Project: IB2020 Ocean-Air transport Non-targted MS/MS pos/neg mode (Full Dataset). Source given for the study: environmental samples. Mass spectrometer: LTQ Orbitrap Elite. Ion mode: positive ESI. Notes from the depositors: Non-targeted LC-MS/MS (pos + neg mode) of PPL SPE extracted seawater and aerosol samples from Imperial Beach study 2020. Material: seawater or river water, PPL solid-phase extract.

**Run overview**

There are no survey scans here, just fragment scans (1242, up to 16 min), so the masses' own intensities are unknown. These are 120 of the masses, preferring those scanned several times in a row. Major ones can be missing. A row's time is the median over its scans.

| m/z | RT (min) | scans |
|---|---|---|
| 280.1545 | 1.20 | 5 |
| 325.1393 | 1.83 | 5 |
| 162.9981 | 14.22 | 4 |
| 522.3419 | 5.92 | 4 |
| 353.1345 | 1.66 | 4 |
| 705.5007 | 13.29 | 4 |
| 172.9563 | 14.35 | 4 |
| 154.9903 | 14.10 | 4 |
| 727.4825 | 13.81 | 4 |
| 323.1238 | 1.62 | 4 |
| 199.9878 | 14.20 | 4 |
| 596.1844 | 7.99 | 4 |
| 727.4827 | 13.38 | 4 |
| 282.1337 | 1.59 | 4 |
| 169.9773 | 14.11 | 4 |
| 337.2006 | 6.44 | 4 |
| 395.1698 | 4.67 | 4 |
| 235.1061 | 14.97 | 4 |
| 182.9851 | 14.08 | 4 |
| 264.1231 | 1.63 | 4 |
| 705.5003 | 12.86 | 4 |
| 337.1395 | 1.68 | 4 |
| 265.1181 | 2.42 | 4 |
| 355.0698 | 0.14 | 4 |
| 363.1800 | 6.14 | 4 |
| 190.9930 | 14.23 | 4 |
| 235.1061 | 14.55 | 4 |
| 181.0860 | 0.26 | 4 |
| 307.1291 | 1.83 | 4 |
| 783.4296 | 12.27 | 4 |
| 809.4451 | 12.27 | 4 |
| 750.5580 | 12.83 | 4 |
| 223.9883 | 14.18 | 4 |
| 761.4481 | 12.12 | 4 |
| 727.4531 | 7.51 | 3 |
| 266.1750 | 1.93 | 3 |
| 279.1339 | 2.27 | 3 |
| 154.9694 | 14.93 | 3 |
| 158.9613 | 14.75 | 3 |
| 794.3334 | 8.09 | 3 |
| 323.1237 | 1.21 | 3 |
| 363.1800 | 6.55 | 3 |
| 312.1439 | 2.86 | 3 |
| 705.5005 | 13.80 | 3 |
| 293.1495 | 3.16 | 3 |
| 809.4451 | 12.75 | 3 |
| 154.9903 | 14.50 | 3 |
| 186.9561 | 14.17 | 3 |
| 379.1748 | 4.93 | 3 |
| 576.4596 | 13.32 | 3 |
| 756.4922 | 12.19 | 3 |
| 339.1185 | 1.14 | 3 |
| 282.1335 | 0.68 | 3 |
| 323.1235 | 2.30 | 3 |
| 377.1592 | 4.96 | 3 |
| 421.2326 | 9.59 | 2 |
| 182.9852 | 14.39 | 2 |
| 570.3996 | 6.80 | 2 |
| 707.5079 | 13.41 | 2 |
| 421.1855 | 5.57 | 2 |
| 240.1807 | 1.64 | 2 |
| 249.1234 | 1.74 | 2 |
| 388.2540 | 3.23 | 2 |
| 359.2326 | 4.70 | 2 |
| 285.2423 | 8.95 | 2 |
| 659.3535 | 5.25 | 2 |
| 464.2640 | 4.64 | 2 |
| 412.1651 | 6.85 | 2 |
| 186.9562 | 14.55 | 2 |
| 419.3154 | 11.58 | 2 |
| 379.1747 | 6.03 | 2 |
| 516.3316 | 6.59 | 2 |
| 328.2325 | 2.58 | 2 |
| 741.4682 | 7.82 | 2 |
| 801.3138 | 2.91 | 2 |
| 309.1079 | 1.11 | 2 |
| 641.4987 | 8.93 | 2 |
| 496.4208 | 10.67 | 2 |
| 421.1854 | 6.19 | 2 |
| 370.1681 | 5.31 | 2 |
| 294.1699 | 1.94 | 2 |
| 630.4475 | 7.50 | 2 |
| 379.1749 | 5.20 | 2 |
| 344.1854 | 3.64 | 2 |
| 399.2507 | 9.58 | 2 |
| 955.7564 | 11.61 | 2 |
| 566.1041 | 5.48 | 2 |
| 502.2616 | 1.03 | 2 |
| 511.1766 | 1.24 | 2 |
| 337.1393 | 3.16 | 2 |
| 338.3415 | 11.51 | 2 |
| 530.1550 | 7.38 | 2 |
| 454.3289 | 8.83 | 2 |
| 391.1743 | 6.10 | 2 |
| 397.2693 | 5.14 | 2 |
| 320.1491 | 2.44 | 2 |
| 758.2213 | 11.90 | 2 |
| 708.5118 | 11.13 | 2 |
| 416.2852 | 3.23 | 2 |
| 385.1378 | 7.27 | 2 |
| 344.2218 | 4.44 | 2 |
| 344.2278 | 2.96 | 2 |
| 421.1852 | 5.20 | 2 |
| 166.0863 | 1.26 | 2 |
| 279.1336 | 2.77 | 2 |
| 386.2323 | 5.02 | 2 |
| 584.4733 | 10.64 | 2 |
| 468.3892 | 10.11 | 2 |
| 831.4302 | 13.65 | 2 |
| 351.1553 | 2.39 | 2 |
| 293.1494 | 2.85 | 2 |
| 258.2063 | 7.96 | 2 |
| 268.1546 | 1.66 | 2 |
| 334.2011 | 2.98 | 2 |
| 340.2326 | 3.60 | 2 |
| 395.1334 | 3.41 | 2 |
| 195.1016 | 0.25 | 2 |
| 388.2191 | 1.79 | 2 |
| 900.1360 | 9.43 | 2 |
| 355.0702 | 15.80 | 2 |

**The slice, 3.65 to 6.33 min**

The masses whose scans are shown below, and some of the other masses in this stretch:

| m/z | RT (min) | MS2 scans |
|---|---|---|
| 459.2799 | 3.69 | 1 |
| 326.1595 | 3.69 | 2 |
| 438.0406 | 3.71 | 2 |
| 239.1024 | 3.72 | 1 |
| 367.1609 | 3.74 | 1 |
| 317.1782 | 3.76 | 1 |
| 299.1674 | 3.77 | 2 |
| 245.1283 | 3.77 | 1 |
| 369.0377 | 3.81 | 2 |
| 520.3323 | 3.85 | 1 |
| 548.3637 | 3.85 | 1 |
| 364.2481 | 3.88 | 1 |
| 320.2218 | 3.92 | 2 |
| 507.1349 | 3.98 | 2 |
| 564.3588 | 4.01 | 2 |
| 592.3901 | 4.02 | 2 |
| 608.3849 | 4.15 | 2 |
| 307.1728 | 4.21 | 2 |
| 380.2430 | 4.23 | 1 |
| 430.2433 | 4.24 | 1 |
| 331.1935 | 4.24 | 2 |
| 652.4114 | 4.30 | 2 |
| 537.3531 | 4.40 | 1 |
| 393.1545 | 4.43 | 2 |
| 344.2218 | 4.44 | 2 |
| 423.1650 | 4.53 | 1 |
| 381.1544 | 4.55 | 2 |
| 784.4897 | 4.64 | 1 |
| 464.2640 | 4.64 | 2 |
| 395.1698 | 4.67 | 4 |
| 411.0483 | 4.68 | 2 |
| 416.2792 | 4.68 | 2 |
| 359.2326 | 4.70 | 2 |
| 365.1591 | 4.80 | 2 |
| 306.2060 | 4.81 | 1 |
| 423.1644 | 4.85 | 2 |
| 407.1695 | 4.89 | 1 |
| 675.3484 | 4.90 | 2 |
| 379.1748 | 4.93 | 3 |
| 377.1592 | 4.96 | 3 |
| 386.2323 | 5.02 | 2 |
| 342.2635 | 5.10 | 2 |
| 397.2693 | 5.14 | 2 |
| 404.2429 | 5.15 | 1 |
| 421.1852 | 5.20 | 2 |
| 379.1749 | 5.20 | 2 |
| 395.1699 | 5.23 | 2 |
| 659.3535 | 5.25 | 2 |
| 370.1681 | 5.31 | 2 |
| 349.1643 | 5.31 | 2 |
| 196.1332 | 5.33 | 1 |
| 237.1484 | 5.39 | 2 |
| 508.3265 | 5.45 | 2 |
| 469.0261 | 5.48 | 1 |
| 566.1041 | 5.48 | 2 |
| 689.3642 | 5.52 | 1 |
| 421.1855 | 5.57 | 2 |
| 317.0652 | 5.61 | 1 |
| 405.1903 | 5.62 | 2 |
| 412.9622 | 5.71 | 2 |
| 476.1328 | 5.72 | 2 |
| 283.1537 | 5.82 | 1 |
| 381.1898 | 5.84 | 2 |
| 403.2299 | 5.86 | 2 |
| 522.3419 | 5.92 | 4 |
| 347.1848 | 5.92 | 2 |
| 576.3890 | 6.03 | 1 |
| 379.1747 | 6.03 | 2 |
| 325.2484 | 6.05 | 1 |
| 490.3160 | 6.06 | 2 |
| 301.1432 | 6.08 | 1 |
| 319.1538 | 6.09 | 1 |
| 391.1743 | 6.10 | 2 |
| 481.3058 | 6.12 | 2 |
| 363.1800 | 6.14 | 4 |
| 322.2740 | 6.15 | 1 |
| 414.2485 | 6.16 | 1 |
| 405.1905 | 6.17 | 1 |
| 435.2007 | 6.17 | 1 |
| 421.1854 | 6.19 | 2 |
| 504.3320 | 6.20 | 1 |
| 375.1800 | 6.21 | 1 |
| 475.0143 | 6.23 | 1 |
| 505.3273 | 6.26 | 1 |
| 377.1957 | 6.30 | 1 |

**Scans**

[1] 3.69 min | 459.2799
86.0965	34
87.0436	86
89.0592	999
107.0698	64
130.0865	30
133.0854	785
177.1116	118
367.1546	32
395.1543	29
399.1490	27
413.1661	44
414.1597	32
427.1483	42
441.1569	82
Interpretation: [M+H]+ of C20H42O11; best candidate, uncertain: decaethylene glycol, OCCOCCOCCOCCOCCOCCOCCOCCOCCOCCO. Likely class: Organooxygen compounds.
Structure candidates for C20H42O11 [M+H]+, most likely first:
decaethylene glycol, OCCOCCOCCOCCOCCOCCOCCOCCOCCOCCO, p=69%
none of these, p=31%
Annotated peaks:
177.1116: C8H17O4+
133.0854: C6H13O3+
107.0698: C4H11O3+
89.0592: C4H9O2+
87.0436: C4H7O2+

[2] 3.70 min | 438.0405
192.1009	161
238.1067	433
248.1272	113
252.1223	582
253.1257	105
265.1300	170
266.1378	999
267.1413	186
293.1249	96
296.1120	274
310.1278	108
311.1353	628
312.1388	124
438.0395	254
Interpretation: Formula: undetermined. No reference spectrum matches.

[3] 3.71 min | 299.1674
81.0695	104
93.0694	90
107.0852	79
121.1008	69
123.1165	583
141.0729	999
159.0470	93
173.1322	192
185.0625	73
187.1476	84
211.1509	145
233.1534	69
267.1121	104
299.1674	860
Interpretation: Ion formula probably C16H27O3S+. This scan alone may not settle the call.
Annotated peaks:
299.1674: C16H27O3S+ (precursor)
233.1534: C15H21O2+
211.1509: C13H23S+
187.1476: C14H19+
185.0625: C9H13O2S+
173.1322: C13H17+
159.0470: C7H11O2S+
141.0729: C8H13S+
123.1165: C9H15+
121.1008: C9H13+
107.0852: C8H11+
93.0694: C7H9+
81.0695: C6H9+

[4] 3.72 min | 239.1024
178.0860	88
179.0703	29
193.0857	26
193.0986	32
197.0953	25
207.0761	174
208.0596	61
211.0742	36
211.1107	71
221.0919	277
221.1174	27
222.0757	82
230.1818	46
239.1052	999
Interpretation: Losses from the precursor: NH3 to 222.0757, H2O to 221.0919, CH5N to 208.0596, CH4O to 207.0761. Ranked ion formulas (unconfirmed): C11H15N2O4+, score 0.92. If right, neutral C11H14N2O4, [M+H]+. Under C11H15N2O4+: peaks explained: 222.0757 C11H12NO4+, 221.0919 C11H13N2O3+, 208.0596 C10H10NO4+, 207.0761 C10H11N2O3+, 179.0703 C10H11O3+, 178.0860 C10H12NO2+. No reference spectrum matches.

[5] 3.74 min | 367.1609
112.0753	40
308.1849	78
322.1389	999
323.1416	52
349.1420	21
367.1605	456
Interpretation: Ion formula probably C16H23N4O6+. This scan alone may not settle the call.
Annotated peaks:
367.1605: C16H23N4O6+ (precursor)
322.1389: C15H20N3O5+
112.0753: C6H10NO+

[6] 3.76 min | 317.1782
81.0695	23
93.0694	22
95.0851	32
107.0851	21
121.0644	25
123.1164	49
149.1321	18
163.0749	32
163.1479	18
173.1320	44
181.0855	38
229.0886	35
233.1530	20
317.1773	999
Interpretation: Ion formula probably C16H29O4S+. Another ion of the same compound would help confirm this.
Annotated peaks:
317.1773: C16H29O4S+ (precursor)
233.1530: C15H21O2+
229.0886: C11H17O3S+
181.0855: C10H13O3+
173.1320: C13H17+
163.1479: C12H19+
163.0749: C10H11O2+
149.1321: C11H17+
123.1164: C9H15+
121.0644: C8H9O+
107.0851: C8H11+
95.0851: C7H11+
93.0694: C7H9+
81.0695: C6H9+

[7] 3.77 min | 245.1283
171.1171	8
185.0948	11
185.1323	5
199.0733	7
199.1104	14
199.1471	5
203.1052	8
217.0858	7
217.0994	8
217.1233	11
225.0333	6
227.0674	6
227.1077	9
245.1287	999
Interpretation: Ion formula probably C14H17N2O2+. This scan alone may not settle the call.

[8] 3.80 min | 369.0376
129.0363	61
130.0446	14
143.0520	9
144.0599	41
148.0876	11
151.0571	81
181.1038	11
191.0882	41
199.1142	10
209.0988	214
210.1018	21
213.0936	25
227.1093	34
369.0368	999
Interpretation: Ranked ion formulas (unconfirmed): C16H18O4PS2+, score 0.71. If right, neutral C16H17O4PS2, [M+H]+. Under C16H18O4PS2+: fragments: 191.0882 C12H15S+, 151.0571 C9H11S+, 143.0520 C7H11OS+, 129.0363 C6H9OS+. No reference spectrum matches.

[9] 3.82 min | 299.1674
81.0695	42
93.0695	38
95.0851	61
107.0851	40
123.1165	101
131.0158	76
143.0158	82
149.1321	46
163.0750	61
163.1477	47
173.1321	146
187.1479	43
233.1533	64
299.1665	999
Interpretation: Ion formula probably C16H27O3S+.
Annotated peaks:
299.1665: C16H27O3S+ (precursor)
233.1533: C15H21O2+
187.1479: C14H19+
173.1321: C13H17+
163.1477: C12H19+
163.0750: C10H11O2+
149.1321: C11H17+
143.0158: C6H7O2S+
131.0158: C5H7O2S+
123.1165: C9H15+
107.0851: C8H11+
95.0851: C7H11+
93.0695: C7H9+
81.0695: C6H9+

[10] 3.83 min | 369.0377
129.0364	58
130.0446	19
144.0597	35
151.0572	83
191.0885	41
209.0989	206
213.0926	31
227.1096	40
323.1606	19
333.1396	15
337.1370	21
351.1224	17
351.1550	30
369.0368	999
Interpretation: Ranked ion formulas (unconfirmed): C16H18O4PS2+, score 0.37. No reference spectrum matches.

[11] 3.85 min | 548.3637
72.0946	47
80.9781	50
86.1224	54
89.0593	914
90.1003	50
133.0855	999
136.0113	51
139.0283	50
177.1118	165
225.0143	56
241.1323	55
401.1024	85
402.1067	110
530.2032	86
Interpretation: C24H54NO12+; most likely C24H50O12 as [M+NH4]+. No structure assigned. Likely class: Organooxygen compounds. This scan alone may not settle the call.
Structure candidates for C24H50O12 [M+NH4]+, most likely first:
CCOCCOCCOCCOCCOCCOCCOCCOCCOCCOCCOCCO (in silico), p=7%
OCCOCCOCCOCCOCCCCOCCOCCOCCOCCOCCOCCO (in silico), p=3%
none of these, p=90%
Annotated peaks:
177.1118: C8H17O4+
133.0855: C6H13O3+
89.0593: C4H9O2+

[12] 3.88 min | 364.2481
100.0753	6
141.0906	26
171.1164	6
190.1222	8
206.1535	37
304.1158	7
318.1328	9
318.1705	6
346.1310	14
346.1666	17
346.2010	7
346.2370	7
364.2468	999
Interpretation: The ion is C21H34NO4+.
Annotated peaks:
364.2468: C21H34NO4+ (precursor)
346.2370: C21H32NO3+
206.1535: C13H20NO+
190.1222: C12H16NO+
171.1164: C13H15+
141.0906: C8H13O2+
100.0753: C5H10NO+

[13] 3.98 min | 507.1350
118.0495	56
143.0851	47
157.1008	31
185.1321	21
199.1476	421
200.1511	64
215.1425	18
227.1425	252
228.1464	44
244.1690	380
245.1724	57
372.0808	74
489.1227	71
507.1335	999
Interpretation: Losses from the precursor: H2O to 489.1227. Small ions: 157.1008 C12H13+, 143.0851 C11H11+, 118.0495 C4H8NO3+. Formula: undetermined. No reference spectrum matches.

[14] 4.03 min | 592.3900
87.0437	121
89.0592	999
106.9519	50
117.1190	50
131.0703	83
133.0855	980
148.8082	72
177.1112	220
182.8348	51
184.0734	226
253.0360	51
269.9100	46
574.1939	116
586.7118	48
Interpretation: C26H58NO13+; most likely C26H54O13 as [M+NH4]+. No structure assigned. Likely class: Organooxygen compounds.
Structure candidates for C26H54O13 [M+NH4]+, most likely first:
CCOCCOCCOCCOCCOCCOCCOCCOCCOCCOCCOCCOCCO, p=16%
OCCOCCOCCOCCOCCOCCCCOCCOCCOCCOCCOCCOCCO, p=9%
none of these, p=75%
Annotated peaks:
177.1112: C8H17O4+
133.0855: C6H13O3+
131.0703: C6H11O3+
89.0592: C4H9O2+
87.0437: C4H7O2+

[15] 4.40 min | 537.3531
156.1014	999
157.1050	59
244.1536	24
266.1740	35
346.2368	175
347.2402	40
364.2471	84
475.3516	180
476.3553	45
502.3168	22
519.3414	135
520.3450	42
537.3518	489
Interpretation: Ion formula probably C29H49N2O7+.
Annotated peaks:
537.3518: C29H49N2O7+ (precursor)
519.3414: C29H47N2O6+
475.3516: C28H47N2O4+
364.2471: C21H34NO4+
346.2368: C21H32NO3+
156.1014: C8H14NO2+

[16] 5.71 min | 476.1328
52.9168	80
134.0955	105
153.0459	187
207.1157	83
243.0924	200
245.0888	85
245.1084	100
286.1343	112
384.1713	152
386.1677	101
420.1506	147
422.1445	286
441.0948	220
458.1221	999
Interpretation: Formula C27H20ClF2N3O ([M+H]+), rings plus double bonds: 18. No structure assigned.
Annotated peaks:
458.1221: C27H19ClF2N3+
441.0948: C27H16ClF2N2+
422.1445: C27H18F2N3+
207.1157: C16H15+
134.0955: C9H12N+

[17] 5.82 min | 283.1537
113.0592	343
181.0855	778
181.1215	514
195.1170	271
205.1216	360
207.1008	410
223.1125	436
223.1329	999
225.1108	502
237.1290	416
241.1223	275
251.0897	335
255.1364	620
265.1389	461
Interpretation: C15H23O5+; most likely C15H22O5 as [M+H]+. No structure assigned.
Structure candidates for C15H22O5 [M+H]+, most likely first:
artemisinin, CC1CCC2C(C)C(=O)OC3OC4(C)CCC1C32OO4, p=23%
C=C1C(OO)OC2OC3(C)CCC4C(C)CCC1C24O3, p=15%
none of these, p=62%
Annotated peaks:
225.1108: C12H17O4+
223.1329: C13H19O3+
207.1008: C12H15O3+
205.1216: C13H17O2+
181.1215: C11H17O2+
181.0855: C10H13O3+
113.0592: C6H9O2+

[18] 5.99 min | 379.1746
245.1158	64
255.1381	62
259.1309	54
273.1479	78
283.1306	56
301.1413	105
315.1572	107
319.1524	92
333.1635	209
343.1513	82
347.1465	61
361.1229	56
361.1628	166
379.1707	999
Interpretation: Losses from the precursor: H2O to 361.1628, 2 H2O to 343.1513, C2H4O2 to 319.1524, CH2O2 + H2O to 315.1572. Formula: undetermined. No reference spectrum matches.

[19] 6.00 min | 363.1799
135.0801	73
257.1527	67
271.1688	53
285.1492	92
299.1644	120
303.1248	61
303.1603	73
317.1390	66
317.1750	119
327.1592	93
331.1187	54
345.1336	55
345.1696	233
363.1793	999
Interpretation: C20H27O6+; most likely C20H26O6 as [M+H]+. No structure assigned.

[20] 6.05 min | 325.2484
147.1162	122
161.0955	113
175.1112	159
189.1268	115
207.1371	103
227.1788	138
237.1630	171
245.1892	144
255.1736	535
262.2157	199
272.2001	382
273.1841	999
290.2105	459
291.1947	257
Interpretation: Ion formula probably C18H33N2O3+. Another ion of the same compound would help confirm this. Some main peaks are unassigned, so the spectrum may be mixed.

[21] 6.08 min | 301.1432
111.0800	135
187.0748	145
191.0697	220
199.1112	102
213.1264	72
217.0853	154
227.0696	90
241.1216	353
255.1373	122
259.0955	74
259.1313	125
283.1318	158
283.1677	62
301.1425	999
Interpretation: The ion is C18H21O4+.
Annotated peaks:
301.1425: C18H21O4+ (precursor)
283.1318: C18H19O3+
259.1313: C16H19O3+
259.0955: C15H15O4+
255.1373: C17H19O2+
241.1216: C16H17O2+
227.0696: C14H11O3+
217.0853: C13H13O3+
213.1264: C15H17O+
199.1112: C14H15O+
191.0697: C11H11O3+
187.0748: C12H11O2+
111.0800: C7H11O+

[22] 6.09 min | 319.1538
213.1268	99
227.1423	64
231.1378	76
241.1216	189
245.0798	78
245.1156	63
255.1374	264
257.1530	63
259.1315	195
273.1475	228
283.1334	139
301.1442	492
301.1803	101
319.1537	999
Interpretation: C18H23O5+; most likely C18H22O5 as [M+H]+. No structure assigned.
Annotated peaks:
319.1537: C18H23O5+ (precursor)
273.1475: C17H21O3+
259.1315: C16H19O3+
257.1530: C17H21O2+
255.1374: C17H19O2+
245.1156: C15H17O3+
245.0798: C14H13O4+
241.1216: C16H17O2+
231.1378: C15H19O2+
227.1423: C16H19O+
213.1268: C15H17O+

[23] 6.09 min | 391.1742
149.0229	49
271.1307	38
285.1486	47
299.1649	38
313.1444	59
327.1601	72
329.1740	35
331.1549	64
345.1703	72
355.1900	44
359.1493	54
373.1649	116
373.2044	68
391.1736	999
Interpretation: C21H27O7+; most likely C21H26O7 as [M+H]+. No structure assigned.

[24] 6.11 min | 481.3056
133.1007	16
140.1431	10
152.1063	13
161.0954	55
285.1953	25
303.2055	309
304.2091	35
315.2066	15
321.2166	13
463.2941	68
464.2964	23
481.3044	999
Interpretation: Ion formula probably C29H41N2O4+.
Structure candidates for C29H40N2O4 [M+H]+, most likely first:
CCC1C(C)CC2C1C=CC1C3CC=CC(=O)NCCCC4NC(=O)C(=C4O)C(=O)CCC3CC12 (in silico), p=13%
none of these, p=87%
Annotated peaks:
481.3044: C29H41N2O4+ (precursor)
463.2941: C29H39N2O3+
321.2166: C18H29N2O3+
303.2055: C18H27N2O2+
285.1953: C18H25N2O+
161.0954: C11H13O+
152.1063: C9H14NO+
133.1007: C10H13+

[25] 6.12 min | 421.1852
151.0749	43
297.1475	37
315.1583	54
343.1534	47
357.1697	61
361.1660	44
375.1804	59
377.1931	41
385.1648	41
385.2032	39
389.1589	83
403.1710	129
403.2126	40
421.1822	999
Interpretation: The ion is C22H29O8+.

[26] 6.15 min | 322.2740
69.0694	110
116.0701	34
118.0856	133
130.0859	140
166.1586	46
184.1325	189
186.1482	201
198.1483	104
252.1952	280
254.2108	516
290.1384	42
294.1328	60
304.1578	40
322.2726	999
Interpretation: C20H36NO2+; most likely C20H35NO2 as [M+H]+. No structure assigned.
Annotated peaks:
322.2726: C20H36NO2+ (precursor)
254.2108: C15H28NO2+
252.1952: C15H26NO2+
198.1483: C11H20NO2+
186.1482: C10H20NO2+
184.1325: C10H18NO2+
166.1586: C11H20N+
130.0859: C6H12NO2+
118.0856: C5H12NO2+
116.0701: C5H10NO2+
69.0694: C5H9+

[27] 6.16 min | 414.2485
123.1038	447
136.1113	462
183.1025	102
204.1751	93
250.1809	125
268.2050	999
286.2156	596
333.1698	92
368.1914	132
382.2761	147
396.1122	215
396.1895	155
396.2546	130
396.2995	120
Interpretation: Ion formula probably C21H36NO7+. This scan alone may not settle the call.
Annotated peaks:
286.2156: C19H28NO+
268.2050: C19H26N+
136.1113: C9H14N+

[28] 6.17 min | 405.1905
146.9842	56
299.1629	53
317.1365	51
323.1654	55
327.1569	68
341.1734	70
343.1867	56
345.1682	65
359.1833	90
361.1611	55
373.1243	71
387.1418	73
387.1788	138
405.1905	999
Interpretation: C22H29O7+; most likely C22H28O7 as [M+H]+. No structure assigned.
Annotated peaks:
405.1905: C22H29O7+ (precursor)
387.1788: C22H27O6+
359.1833: C21H27O5+
345.1682: C20H25O5+
341.1734: C21H25O4+
327.1569: C20H23O4+
317.1365: C18H21O5+
299.1629: C19H23O3+

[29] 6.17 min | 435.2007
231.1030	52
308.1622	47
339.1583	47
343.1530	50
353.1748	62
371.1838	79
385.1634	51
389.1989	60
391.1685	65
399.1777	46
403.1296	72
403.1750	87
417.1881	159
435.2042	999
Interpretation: Losses from the precursor: H2O to 417.1881, 2 H2O to 399.1777, CH2O2 + H2O to 371.1838. Formula: undetermined. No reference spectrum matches.

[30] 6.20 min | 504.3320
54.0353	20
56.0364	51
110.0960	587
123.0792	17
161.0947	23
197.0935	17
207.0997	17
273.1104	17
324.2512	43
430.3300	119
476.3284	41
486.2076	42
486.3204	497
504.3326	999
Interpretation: C29H46NO6+; most likely C29H45NO6 as [M+H]+. No structure assigned.
Annotated peaks:
504.3326: C29H46NO6+ (precursor)
486.3204: C29H44NO5+
430.3300: C27H44NO3+
324.2512: C19H34NO3+
110.0960: C7H12N+

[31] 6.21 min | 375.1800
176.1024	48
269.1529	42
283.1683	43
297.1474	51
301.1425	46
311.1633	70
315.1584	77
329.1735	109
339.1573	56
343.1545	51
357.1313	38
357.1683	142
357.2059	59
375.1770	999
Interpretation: C21H27O6+; most likely C21H26O6 as [M+H]+. No structure assigned.
Annotated peaks:
375.1770: C21H27O6+ (precursor)
357.1683: C21H25O5+
339.1573: C21H23O4+
329.1735: C20H25O4+
315.1584: C19H23O4+
311.1633: C20H23O3+
301.1425: C18H21O4+
297.1474: C19H21O3+
283.1683: C19H23O2+
269.1529: C18H21O2+

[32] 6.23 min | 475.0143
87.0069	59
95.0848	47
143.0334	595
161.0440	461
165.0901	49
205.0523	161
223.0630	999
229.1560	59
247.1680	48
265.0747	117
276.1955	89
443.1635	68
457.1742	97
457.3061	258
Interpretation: Likely metal adduct ion. This scan alone may not settle the call.

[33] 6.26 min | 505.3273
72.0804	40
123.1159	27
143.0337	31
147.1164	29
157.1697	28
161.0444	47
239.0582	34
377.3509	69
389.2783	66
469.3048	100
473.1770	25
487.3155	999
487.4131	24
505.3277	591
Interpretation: The ion is C28H45N2O6+. This scan alone may not settle the call.
Annotated peaks:
505.3277: C28H45N2O6+ (precursor)
487.3155: C28H43N2O5+
469.3048: C28H41N2O4+
389.2783: C23H37N2O3+
161.0444: C6H9O5+

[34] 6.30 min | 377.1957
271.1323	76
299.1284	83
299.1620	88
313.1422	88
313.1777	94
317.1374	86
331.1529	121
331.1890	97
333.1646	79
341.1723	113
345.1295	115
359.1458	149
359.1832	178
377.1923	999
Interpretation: C21H29O6+; most likely C21H28O6 as [M+H]+. No structure assigned. Likely class: Prenol lipids.
Structure candidates for C21H28O6 [M+H]+, most likely first:
picrasin B, COC1=C(C)C2CC(=O)OC3CC4C(C)CC(O)C(=O)C4(C)C(C1=O)C32C, p=29%
COC1=CC(C)C2CC3OC(=O)CC4C(C)C(=O)C(O)C(C2(C)C1=O)C34C, p=14%
none of these, p=57%
Annotated peaks:
377.1923: C21H29O6+ (precursor)
359.1832: C21H27O5+
331.1890: C20H27O4+
331.1529: C19H23O5+
317.1374: C18H21O5+
313.1777: C20H25O3+
313.1422: C19H21O4+
299.1620: C19H23O3+
271.1323: C17H19O3+

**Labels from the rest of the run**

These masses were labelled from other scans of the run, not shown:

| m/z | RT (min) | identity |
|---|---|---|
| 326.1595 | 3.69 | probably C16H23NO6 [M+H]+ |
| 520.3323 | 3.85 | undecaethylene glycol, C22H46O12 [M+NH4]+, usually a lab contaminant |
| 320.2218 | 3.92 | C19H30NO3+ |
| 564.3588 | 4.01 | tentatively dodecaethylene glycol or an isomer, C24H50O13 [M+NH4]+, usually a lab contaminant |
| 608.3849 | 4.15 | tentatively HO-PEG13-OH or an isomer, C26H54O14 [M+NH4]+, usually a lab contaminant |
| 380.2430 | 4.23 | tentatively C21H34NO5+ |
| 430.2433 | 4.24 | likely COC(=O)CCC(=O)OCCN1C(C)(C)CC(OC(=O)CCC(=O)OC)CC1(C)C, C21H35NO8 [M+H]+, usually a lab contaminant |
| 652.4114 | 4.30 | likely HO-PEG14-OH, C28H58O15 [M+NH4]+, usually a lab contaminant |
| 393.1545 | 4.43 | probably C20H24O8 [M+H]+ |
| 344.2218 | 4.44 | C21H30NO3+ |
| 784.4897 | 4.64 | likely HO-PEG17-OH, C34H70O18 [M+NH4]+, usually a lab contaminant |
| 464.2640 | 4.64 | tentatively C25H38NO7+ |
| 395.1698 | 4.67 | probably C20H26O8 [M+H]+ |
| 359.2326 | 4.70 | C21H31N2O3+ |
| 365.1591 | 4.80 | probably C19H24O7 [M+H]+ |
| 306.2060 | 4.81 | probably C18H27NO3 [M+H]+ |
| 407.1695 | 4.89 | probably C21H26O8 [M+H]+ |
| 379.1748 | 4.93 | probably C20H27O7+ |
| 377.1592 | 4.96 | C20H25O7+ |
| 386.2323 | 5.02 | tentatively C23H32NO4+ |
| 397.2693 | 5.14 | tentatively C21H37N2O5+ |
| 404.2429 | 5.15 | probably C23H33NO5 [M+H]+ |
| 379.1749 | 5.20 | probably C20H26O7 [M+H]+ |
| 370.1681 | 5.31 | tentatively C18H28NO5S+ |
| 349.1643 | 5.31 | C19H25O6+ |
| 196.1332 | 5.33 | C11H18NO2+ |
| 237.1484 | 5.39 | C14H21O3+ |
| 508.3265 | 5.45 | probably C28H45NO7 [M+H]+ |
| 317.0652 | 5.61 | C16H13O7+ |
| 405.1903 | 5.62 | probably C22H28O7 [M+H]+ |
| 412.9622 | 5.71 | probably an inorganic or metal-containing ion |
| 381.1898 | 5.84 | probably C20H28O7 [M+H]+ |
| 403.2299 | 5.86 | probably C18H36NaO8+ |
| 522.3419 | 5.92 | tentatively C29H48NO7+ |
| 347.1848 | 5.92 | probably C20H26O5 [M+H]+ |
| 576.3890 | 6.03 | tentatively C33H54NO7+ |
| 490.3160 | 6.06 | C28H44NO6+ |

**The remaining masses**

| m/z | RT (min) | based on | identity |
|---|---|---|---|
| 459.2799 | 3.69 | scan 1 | tentatively decaethylene glycol, C20H42O11 [M+H]+, usually a lab contaminant |
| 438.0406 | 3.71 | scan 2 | unknown |
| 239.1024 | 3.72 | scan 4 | unknown |
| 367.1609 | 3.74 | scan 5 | tentatively C16H23N4O6+ |
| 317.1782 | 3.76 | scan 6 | tentatively C16H29O4S+ |
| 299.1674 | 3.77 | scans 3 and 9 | tentatively C16H27O3S+ |
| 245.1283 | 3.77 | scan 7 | tentatively C14H17N2O2+ |
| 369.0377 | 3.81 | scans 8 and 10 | unknown |
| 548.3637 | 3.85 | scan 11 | probably C24H50O12 [M+NH4]+, in a PEG-type series, so probably a contaminant |
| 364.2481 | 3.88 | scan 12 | C21H34NO4+ |
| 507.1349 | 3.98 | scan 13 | unknown |
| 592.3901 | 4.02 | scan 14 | probably C26H54O13 [M+NH4]+, in a PEG-type series, so probably a contaminant |
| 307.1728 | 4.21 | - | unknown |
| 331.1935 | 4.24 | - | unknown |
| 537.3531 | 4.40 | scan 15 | tentatively C29H49N2O7+ |
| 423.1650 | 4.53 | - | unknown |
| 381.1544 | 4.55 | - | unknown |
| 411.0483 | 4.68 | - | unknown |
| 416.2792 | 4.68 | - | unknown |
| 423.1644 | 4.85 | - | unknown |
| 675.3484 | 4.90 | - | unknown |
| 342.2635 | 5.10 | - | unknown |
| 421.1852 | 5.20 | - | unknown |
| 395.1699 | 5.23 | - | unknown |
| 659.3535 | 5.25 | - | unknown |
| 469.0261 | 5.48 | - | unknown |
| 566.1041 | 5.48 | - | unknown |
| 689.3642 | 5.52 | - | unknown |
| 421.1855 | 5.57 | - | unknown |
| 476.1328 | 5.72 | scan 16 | probably C27H20ClF2N3O [M+H]+ |
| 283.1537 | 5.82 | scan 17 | probably C15H22O5 [M+H]+ |
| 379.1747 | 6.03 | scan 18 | unknown |
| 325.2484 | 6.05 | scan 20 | tentatively C18H33N2O3+ (the spectrum may be mixed) |
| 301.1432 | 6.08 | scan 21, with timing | probably [M+H-H2O]+ of the molecule that gives 319.1538 (C18H22O5) |
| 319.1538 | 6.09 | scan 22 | probably C18H22O5 [M+H]+ |
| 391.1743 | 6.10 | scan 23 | probably C21H26O7 [M+H]+ |
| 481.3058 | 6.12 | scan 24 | tentatively C29H41N2O4+ |
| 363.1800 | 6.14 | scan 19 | probably C20H26O6 [M+H]+ |
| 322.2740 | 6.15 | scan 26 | probably C20H35NO2 [M+H]+ |
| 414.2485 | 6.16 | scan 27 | tentatively C21H36NO7+ |
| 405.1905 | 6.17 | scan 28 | probably C22H28O7 [M+H]+ |
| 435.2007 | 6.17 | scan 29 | unknown |
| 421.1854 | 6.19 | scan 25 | probably C22H29O8+ |
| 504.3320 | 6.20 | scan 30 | probably C29H45NO6 [M+H]+ |
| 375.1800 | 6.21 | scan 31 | probably C21H26O6 [M+H]+ |
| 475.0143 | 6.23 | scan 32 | probably a metal adduct ion |
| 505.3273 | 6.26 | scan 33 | probably C28H45N2O6+ |
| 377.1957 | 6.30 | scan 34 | probably C21H28O6 [M+H]+ |

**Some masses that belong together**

- At 6.09 min, 2 masses probably come from one molecule, C18H22O5: 319.1538 [M+H]+ and 301.1432 [M+H-H2O]+.